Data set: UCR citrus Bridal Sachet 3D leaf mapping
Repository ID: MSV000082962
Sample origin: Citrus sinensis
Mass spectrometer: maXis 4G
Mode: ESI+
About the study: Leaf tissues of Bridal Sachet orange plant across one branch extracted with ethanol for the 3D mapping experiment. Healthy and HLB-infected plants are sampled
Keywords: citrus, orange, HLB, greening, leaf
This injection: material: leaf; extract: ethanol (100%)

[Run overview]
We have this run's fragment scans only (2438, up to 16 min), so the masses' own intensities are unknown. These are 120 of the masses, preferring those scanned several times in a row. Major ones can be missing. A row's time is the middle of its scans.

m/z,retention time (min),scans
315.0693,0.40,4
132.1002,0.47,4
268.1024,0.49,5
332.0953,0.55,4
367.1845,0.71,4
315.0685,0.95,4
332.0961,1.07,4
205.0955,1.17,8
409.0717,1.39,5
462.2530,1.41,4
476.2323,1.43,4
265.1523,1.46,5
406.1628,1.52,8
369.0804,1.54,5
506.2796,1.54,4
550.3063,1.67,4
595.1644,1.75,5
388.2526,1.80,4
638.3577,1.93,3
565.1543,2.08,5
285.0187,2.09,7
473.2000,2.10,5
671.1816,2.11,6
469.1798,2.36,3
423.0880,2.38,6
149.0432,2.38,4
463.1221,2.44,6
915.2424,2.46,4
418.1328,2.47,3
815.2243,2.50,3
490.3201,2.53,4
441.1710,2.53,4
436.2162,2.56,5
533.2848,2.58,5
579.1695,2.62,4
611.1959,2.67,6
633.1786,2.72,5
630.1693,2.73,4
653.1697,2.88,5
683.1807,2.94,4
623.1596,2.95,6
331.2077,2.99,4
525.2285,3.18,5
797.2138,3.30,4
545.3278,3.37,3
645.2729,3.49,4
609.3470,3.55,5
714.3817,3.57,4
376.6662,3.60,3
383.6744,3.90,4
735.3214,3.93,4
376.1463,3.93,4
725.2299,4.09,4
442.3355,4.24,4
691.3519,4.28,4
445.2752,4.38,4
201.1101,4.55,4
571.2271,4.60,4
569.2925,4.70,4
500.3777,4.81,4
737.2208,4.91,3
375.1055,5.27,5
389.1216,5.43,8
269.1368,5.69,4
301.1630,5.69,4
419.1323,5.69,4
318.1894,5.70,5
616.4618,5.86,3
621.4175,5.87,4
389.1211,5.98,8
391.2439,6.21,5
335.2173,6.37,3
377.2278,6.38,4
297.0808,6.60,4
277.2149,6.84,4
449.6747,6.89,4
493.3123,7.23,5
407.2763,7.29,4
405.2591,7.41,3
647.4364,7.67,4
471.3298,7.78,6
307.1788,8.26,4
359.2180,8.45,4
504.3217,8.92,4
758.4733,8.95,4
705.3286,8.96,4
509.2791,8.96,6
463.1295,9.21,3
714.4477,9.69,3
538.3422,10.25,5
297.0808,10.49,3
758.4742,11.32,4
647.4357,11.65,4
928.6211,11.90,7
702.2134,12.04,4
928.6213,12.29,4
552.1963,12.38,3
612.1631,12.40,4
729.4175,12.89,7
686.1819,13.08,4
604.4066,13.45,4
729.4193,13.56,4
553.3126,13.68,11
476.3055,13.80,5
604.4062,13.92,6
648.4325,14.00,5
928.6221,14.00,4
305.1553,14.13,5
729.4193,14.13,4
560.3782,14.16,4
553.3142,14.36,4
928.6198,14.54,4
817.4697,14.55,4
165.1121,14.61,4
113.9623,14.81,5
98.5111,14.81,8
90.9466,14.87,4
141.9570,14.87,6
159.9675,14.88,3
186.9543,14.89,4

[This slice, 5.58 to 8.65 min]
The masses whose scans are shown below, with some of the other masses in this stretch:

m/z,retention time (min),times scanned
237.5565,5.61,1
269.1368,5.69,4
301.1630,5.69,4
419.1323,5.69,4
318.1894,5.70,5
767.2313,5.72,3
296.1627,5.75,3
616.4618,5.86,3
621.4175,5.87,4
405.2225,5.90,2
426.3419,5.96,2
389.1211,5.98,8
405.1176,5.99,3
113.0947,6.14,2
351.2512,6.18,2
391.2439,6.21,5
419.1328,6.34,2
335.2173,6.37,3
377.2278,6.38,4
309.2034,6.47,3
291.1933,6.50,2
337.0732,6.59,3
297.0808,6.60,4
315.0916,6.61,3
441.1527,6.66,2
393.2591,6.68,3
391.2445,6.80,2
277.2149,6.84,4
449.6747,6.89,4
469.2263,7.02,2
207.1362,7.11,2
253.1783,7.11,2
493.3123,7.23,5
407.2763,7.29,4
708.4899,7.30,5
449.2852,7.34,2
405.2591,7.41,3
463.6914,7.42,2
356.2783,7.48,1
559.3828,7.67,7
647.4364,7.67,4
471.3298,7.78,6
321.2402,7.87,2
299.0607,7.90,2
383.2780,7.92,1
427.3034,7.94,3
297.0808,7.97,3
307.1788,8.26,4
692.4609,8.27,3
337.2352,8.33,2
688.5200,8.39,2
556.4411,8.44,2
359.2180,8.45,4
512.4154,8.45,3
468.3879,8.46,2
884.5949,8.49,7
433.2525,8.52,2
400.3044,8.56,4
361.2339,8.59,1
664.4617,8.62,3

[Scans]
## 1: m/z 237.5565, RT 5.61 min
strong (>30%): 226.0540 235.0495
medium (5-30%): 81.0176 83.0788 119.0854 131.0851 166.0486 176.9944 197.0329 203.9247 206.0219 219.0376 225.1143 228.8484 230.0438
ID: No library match. No formula scored well.

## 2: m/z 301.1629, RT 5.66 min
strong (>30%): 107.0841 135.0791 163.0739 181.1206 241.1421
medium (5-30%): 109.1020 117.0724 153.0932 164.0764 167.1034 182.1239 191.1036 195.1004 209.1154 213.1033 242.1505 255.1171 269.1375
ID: Ion C15H25O6+, likely [M+H]+ of C15H24O6; structure open.
Peak formulas, by exact mass: 107.0841 C8H11+; 135.0791 C9H11O+; 163.0739 C10H11O2+; 181.1206 C11H17O2+; 195.1004 C11H15O3+; 209.1154 C12H17O3+; 241.1421 C13H21O4+; 269.1375 C14H21O5+

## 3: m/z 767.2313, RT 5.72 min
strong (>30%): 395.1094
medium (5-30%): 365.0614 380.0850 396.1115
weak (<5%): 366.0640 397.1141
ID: Ion formula C40H40NaO14+; adduct and structure open. Likely class: Flavonoids.

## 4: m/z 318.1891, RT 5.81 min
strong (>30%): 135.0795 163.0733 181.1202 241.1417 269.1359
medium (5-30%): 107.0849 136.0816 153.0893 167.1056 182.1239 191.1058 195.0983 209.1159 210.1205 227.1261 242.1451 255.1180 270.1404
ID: Elutes with scan 2, and the two masses fit one molecule, C15H24O6, as [M+H]+ there and [M+NH4]+ here. That would make the ion C15H28NO6+.
Peak formulas, by exact mass: 107.0849 C8H11+; 135.0795 C9H11O+; 153.0893 C9H13O2+; 163.0733 C10H11O2+; 167.1056 C10H15O2+; 181.1202 C11H17O2+; 191.1058 C12H15O2+; 209.1159 C12H17O3+; 227.1261 C12H19O4+; 241.1417 C13H21O4+; 269.1359 C14H21O5+

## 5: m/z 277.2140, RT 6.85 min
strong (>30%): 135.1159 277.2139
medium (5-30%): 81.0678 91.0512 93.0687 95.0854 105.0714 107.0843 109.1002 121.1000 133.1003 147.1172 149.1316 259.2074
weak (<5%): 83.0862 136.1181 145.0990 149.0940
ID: Ion formula C18H29O2+; adduct and structure open.
Peak formulas, by exact mass: 93.0687 C7H9+; 95.0854 C7H11+; 107.0843 C8H11+; 109.1002 C8H13+; 121.1000 C9H13+; 133.1003 C10H13+; 135.1159 C10H15+; 145.0990 C11H13+; 149.0940 C10H13O+; 149.1316 C11H17+; 277.2139 C18H29O2+ (precursor)

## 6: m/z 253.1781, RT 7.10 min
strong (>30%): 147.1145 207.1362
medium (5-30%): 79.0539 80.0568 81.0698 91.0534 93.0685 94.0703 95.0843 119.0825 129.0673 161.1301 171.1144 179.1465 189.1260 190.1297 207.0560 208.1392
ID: Ion formula C15H25O3+; adduct and structure open.
Peak formulas, by exact mass: 79.0539 C6H7+; 81.0698 C6H9+; 91.0534 C7H7+; 93.0685 C7H9+; 95.0843 C7H11+; 147.1145 C11H15+; 161.1301 C12H17+; 171.1144 C13H15+; 189.1260 C13H17O+; 207.1362 C13H19O2+

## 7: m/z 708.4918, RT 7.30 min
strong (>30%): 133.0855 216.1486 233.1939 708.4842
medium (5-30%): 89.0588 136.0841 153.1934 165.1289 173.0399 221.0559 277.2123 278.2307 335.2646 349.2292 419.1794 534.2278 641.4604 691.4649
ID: Best ion formula, uncertain: C36H70NO12+. This scan alone may not settle the call.

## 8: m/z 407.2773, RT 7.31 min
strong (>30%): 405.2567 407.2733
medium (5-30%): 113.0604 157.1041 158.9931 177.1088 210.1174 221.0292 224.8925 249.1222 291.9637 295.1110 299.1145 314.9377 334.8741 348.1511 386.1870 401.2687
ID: Best ion formula, uncertain: C24H39O5+. Some main peaks are unassigned, so the spectrum may be mixed.

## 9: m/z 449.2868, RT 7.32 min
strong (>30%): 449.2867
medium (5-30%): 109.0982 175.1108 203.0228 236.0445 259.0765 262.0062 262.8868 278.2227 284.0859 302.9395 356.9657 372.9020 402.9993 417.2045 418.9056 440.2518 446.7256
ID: Best ion formula, uncertain: C24H42NaO6+. This ion alone may not settle the call.

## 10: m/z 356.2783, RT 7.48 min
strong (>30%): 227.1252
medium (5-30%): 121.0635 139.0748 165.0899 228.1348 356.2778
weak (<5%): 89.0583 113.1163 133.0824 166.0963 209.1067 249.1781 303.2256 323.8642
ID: Ion formula C20H38NO4+; adduct and structure open.
Peak formulas, by exact mass: 121.0635 C8H9O+; 139.0748 C8H11O2+; 165.0899 C10H13O2+; 227.1252 C12H19O4+; 356.2778 C20H38NO4+ (precursor)

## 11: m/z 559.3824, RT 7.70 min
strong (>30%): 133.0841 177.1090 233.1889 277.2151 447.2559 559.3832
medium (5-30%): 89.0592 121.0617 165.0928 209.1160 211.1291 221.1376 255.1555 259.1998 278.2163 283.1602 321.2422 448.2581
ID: Ion C30H55O9+, likely [M+H]+ of C30H54O9; structure open.
Possible structures for C30H54O9 [M+H]+ (probability): Anapoe-X-114, CC(C)(C)CC(C)(C)c1ccc(OCCOCCOCCOCCOCCOCCOCCOCCO)cc1 (0.46); other (0.54)
Peak formulas, by exact mass: 89.0592 C4H9O2+; 133.0841 C6H13O3+; 209.1160 C12H17O3+; 221.1376 C10H21O5+; 233.1889 C16H25O+; 255.1555 C14H23O4+; 277.2151 C18H29O2+; 321.2422 C20H33O3+; 447.2559 C22H39O9+; 559.3832 C30H55O9+ (precursor)

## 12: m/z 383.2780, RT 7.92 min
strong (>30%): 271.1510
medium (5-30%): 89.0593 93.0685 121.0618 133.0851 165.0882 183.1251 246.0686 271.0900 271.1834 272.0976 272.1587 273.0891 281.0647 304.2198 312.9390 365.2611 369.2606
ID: Ion formula C22H39O5+; adduct and structure open.
Peak formulas, by exact mass: 93.0685 C7H9+; 271.1510 C14H23O5+; 369.2606 C21H37O5+

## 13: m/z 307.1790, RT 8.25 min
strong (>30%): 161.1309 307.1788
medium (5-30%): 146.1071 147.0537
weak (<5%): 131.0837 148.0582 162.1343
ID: Neutral formula C20H22N2O ([M+H]+); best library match Fenazaquin, SMILES CC(C)(C)c1ccc(CCOc2ncnc3ccccc23)cc1.
Peak formulas, by exact mass: 131.0837 C10H11+; 147.0537 C8H7N2O+; 161.1309 C12H17+; 307.1788 C20H23N2O+ (precursor)

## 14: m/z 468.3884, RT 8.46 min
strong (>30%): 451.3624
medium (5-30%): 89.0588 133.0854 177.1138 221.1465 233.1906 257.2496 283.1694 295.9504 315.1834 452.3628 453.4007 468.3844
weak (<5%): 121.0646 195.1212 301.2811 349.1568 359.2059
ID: Ion C24H54NO7+, likely [M+NH4]+ of C24H50O7; structure open. This scan alone may not settle the call.
Possible structures for C24H50O7 [M+NH4]+ (probability): Hexaethylene glycol monododecyl ether, CCCCCCCCCCCCOCCOCCOCCOCCOCCOCCO (0.24); other (0.76)
Peak formulas, by exact mass: 121.0646 C8H9O+; 195.1212 C8H19O5+; 451.3624 C24H51O7+; 468.3844 C24H54NO7+ (precursor)

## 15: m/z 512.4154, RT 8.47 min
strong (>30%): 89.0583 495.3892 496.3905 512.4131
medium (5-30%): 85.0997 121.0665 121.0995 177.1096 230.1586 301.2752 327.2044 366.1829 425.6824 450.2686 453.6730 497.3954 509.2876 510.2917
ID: [M+NH4]+ of C26H54O8; a weak lead is Dodecylheptaglycol, CCCCCCCCCCCCOCCOCCOCCOCCOCCOCCOCCO or something close to it. Likely class: Organooxygen compounds. This scan alone may not settle the call.
Peak formulas, by exact mass: 85.0997 C6H13+; 89.0583 C4H9O2+; 121.0995 C9H13+; 177.1096 C8H17O4+; 495.3892 C26H55O8+; 512.4131 C26H58NO8+ (precursor)

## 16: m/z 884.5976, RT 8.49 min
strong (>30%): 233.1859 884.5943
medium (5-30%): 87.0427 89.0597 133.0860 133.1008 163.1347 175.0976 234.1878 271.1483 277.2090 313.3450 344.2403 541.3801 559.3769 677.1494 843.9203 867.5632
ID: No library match. No formula scored well. Neutral losses: NH3 to 867.5632. By mass alone: 133.1008 C10H13+, 89.0597 C4H9O2+, 87.0427 C4H7O2+.

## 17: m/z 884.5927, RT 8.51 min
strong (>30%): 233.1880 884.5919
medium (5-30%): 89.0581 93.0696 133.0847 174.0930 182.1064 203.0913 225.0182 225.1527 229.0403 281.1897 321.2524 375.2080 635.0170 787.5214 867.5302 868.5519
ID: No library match. No formula scored well. By mass alone: 93.0696 C7H9+, 89.0581 C4H9O2+.

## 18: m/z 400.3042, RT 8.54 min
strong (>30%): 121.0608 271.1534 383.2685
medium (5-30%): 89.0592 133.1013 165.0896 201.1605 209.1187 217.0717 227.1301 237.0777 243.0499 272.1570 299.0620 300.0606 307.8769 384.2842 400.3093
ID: Best ion formula, uncertain: C22H42NO5+.

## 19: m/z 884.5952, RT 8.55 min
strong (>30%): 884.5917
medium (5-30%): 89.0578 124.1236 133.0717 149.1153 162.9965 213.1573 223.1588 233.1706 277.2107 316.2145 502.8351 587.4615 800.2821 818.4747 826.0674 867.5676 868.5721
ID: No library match. No formula scored well. Neutral losses: NH3 to 867.5676. By mass alone: 149.1153 C7H17O3+, 89.0578 C4H9O2+.

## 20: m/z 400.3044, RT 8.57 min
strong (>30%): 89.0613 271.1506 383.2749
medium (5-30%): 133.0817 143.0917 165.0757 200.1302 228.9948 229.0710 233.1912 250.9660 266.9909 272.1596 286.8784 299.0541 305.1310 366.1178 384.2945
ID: Best ion formula, uncertain: C22H42NO5+.
Possible structures for C22H38O5 [M+NH4]+ (probability): 2-[2-[2-[2-(4-octylphenoxy)ethoxy]ethoxy]ethoxy]ethanol, CCCCCCCCc1ccc(OCCOCCOCCOCCO)cc1 (0.20); 2-[2-[2-[2-(2-octylphenoxy)ethoxy]ethoxy]ethoxy]ethanol, CCCCCCCCc1ccccc1OCCOCCOCCOCCO (0.05); CCCCCC(C)(C)c1ccc(OCCOCCOCCOCCO)cc1 (0.05); other (0.70)
Peak formulas, by exact mass: 165.0757 C6H13O5+; 271.1506 C14H23O5+; 383.2749 C22H39O5+

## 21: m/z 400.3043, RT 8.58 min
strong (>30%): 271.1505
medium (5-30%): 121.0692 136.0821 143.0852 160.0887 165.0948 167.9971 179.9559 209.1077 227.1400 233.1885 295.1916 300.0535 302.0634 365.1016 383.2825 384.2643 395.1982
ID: [M+NH4]+ of C22H38O5; best candidate, uncertain: Triton X-45(n=4), CC(C)(C)CC(C)(C)c1ccc(OCCOCCOCCOCCO)cc1. Likely class: Benzene and substituted derivatives. This scan alone may not settle the call.
Possible structures for C22H38O5 [M+NH4]+ (probability): Triton X-45(n=4), CC(C)(C)CC(C)(C)c1ccc(OCCOCCOCCOCCO)cc1 (0.52); other (0.48)
Peak formulas, by exact mass: 143.0852 C11H11+; 271.1505 C14H23O5+

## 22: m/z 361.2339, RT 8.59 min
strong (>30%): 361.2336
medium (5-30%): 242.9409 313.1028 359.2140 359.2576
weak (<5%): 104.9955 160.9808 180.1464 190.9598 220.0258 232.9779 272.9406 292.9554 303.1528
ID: Best ion formula, uncertain: C20H34NaO4+. This scan alone may not settle the call.

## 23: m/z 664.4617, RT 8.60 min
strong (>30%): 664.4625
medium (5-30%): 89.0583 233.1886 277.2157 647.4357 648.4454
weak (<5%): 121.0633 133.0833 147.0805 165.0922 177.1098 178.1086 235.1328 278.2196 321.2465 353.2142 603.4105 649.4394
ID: [M+NH4]+ of C34H62O11; best candidate, uncertain: Oxtoxynol-10, CC(C)(C)CC(C)(C)c1ccc(OCCOCCOCCOCCOCCOCCOCCOCCOCCOCCO)cc1. Likely class: Benzene and substituted derivatives.
Possible structures for C34H62O11 [M+NH4]+ (probability): Oxtoxynol-10, CC(C)(C)CC(C)(C)c1ccc(OCCOCCOCCOCCOCCOCCOCCOCCOCCOCCO)cc1 (0.57); CCCCCCCCc1ccc(OCCOCCOCCOCCOCCOCCOCCOCCOCCOCCO)cc1 (0.10); CCCCCC(C)(C)c1ccc(OCCOCCOCCOCCOCCOCCOCCOCCOCCOCCO)cc1 (0.04); other (0.29)
Peak formulas, by exact mass: 89.0583 C4H9O2+; 121.0633 C8H9O+; 147.0805 C10H11O+; 177.1098 C8H17O4+; 233.1886 C16H25O+; 235.1328 C14H19O3+; 277.2157 C18H29O2+; 353.2142 C16H33O8+; 603.4105 C32H59O10+; 647.4357 C34H63O11+; 664.4625 C34H66NO11+ (precursor)

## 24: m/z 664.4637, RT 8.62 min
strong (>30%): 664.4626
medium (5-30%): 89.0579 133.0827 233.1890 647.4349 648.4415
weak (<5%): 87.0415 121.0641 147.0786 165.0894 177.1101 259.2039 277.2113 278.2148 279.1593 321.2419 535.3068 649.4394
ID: [M+NH4]+ of C34H62O11; best candidate, uncertain: Oxtoxynol-10, CC(C)(C)CC(C)(C)c1ccc(OCCOCCOCCOCCOCCOCCOCCOCCOCCOCCO)cc1. Likely class: Benzene and substituted derivatives.
Possible structures for C34H62O11 [M+NH4]+ (probability): Oxtoxynol-10, CC(C)(C)CC(C)(C)c1ccc(OCCOCCOCCOCCOCCOCCOCCOCCOCCOCCO)cc1 (0.58); CCCCCCCCc1ccc(OCCOCCOCCOCCOCCOCCOCCOCCOCCOCCO)cc1 (0.10); CCCCCC(C)(C)c1ccc(OCCOCCOCCOCCOCCOCCOCCOCCOCCOCCO)cc1 (0.04); other (0.28)
Peak formulas, by exact mass: 89.0579 C4H9O2+; 121.0641 C8H9O+; 147.0786 C10H11O+; 165.0894 C10H13O2+; 177.1101 C8H17O4+; 233.1890 C16H25O+; 259.2039 C18H27O+; 321.2419 C20H33O3+; 535.3068 C26H47O11+; 647.4349 C34H63O11+; 664.4626 C34H66NO11+ (precursor)

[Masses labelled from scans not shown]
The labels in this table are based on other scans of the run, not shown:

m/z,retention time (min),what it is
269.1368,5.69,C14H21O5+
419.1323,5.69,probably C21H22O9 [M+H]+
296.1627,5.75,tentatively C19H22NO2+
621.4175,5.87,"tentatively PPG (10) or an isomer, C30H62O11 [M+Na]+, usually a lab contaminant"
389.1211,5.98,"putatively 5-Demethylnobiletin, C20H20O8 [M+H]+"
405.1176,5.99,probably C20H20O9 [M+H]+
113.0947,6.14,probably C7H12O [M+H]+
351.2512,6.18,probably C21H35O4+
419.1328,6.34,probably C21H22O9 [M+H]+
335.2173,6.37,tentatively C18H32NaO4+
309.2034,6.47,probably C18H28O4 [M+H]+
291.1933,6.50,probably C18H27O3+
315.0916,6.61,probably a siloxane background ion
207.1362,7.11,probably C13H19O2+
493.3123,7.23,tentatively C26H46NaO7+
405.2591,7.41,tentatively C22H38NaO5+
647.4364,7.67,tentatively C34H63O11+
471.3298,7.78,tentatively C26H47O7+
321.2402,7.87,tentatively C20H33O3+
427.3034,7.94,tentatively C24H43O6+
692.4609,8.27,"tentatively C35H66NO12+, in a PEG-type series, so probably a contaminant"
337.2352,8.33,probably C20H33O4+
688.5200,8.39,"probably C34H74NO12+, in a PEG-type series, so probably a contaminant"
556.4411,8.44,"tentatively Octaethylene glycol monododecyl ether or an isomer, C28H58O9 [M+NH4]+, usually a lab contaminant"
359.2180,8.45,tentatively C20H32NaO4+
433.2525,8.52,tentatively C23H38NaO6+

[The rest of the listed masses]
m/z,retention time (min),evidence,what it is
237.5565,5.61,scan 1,unlabelled
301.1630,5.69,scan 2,probably C15H24O6 [M+H]+
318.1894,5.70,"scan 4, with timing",probably [M+NH4]+ of the molecule that gives 301.1630 (C15H24O6)
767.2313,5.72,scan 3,C40H40NaO14+
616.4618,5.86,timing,"probably [M+NH4]+ of the molecule that gives 621.4175 (tentatively PPG (10) or an isomer), usually a lab contaminant"
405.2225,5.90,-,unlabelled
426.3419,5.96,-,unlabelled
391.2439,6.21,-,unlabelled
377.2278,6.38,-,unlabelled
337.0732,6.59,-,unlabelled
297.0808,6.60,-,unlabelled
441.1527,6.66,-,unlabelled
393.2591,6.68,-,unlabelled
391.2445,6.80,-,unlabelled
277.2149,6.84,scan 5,C18H29O2+
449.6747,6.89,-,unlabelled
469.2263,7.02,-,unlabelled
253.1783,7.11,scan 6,C15H25O3+
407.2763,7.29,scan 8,tentatively C24H39O5+ (the spectrum may be mixed)
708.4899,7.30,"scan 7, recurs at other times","tentatively C36H70NO12+ (perhaps background, or a peak's tail)"
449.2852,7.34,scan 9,tentatively C24H42NaO6+
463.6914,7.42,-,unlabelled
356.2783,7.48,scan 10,C20H38NO4+
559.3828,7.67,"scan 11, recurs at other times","probably C30H54O9 [M+H]+ (perhaps background, or a peak's tail)"
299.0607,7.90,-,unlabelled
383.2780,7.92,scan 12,C22H39O5+
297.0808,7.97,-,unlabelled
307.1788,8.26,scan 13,"putatively Fenazaquin, C20H22N2O [M+H]+"
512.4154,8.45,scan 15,"tentatively Dodecylheptaglycol or an isomer, C26H54O8 [M+NH4]+, usually a lab contaminant"
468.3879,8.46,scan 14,"probably C24H50O7 [M+NH4]+, in a PEG-type series, so probably a contaminant"
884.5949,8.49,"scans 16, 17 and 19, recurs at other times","unlabelled (perhaps background, or a peak's tail)"
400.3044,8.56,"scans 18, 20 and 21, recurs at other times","tentatively Triton X-45(n=4), C22H38O5 [M+NH4]+, usually a lab contaminant (perhaps background, or a peak's tail)"
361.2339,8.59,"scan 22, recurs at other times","tentatively C20H34NaO4+ (perhaps background, or a peak's tail)"
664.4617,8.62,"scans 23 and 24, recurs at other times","tentatively Oxtoxynol-10, C34H62O11 [M+NH4]+, usually a lab contaminant (perhaps background, or a peak's tail)"

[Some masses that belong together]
- At 5.69 min, 2 masses probably come from one molecule, C15H24O6: 301.1630 [M+H]+ and 318.1894 [M+NH4]+.
- At 5.87 min, 2 masses probably come from one molecule, tentatively PPG (10) or an isomer (C30H62O11), usually a lab contaminant: 621.4175 [M+Na]+ and 616.4618 [M+NH4]+.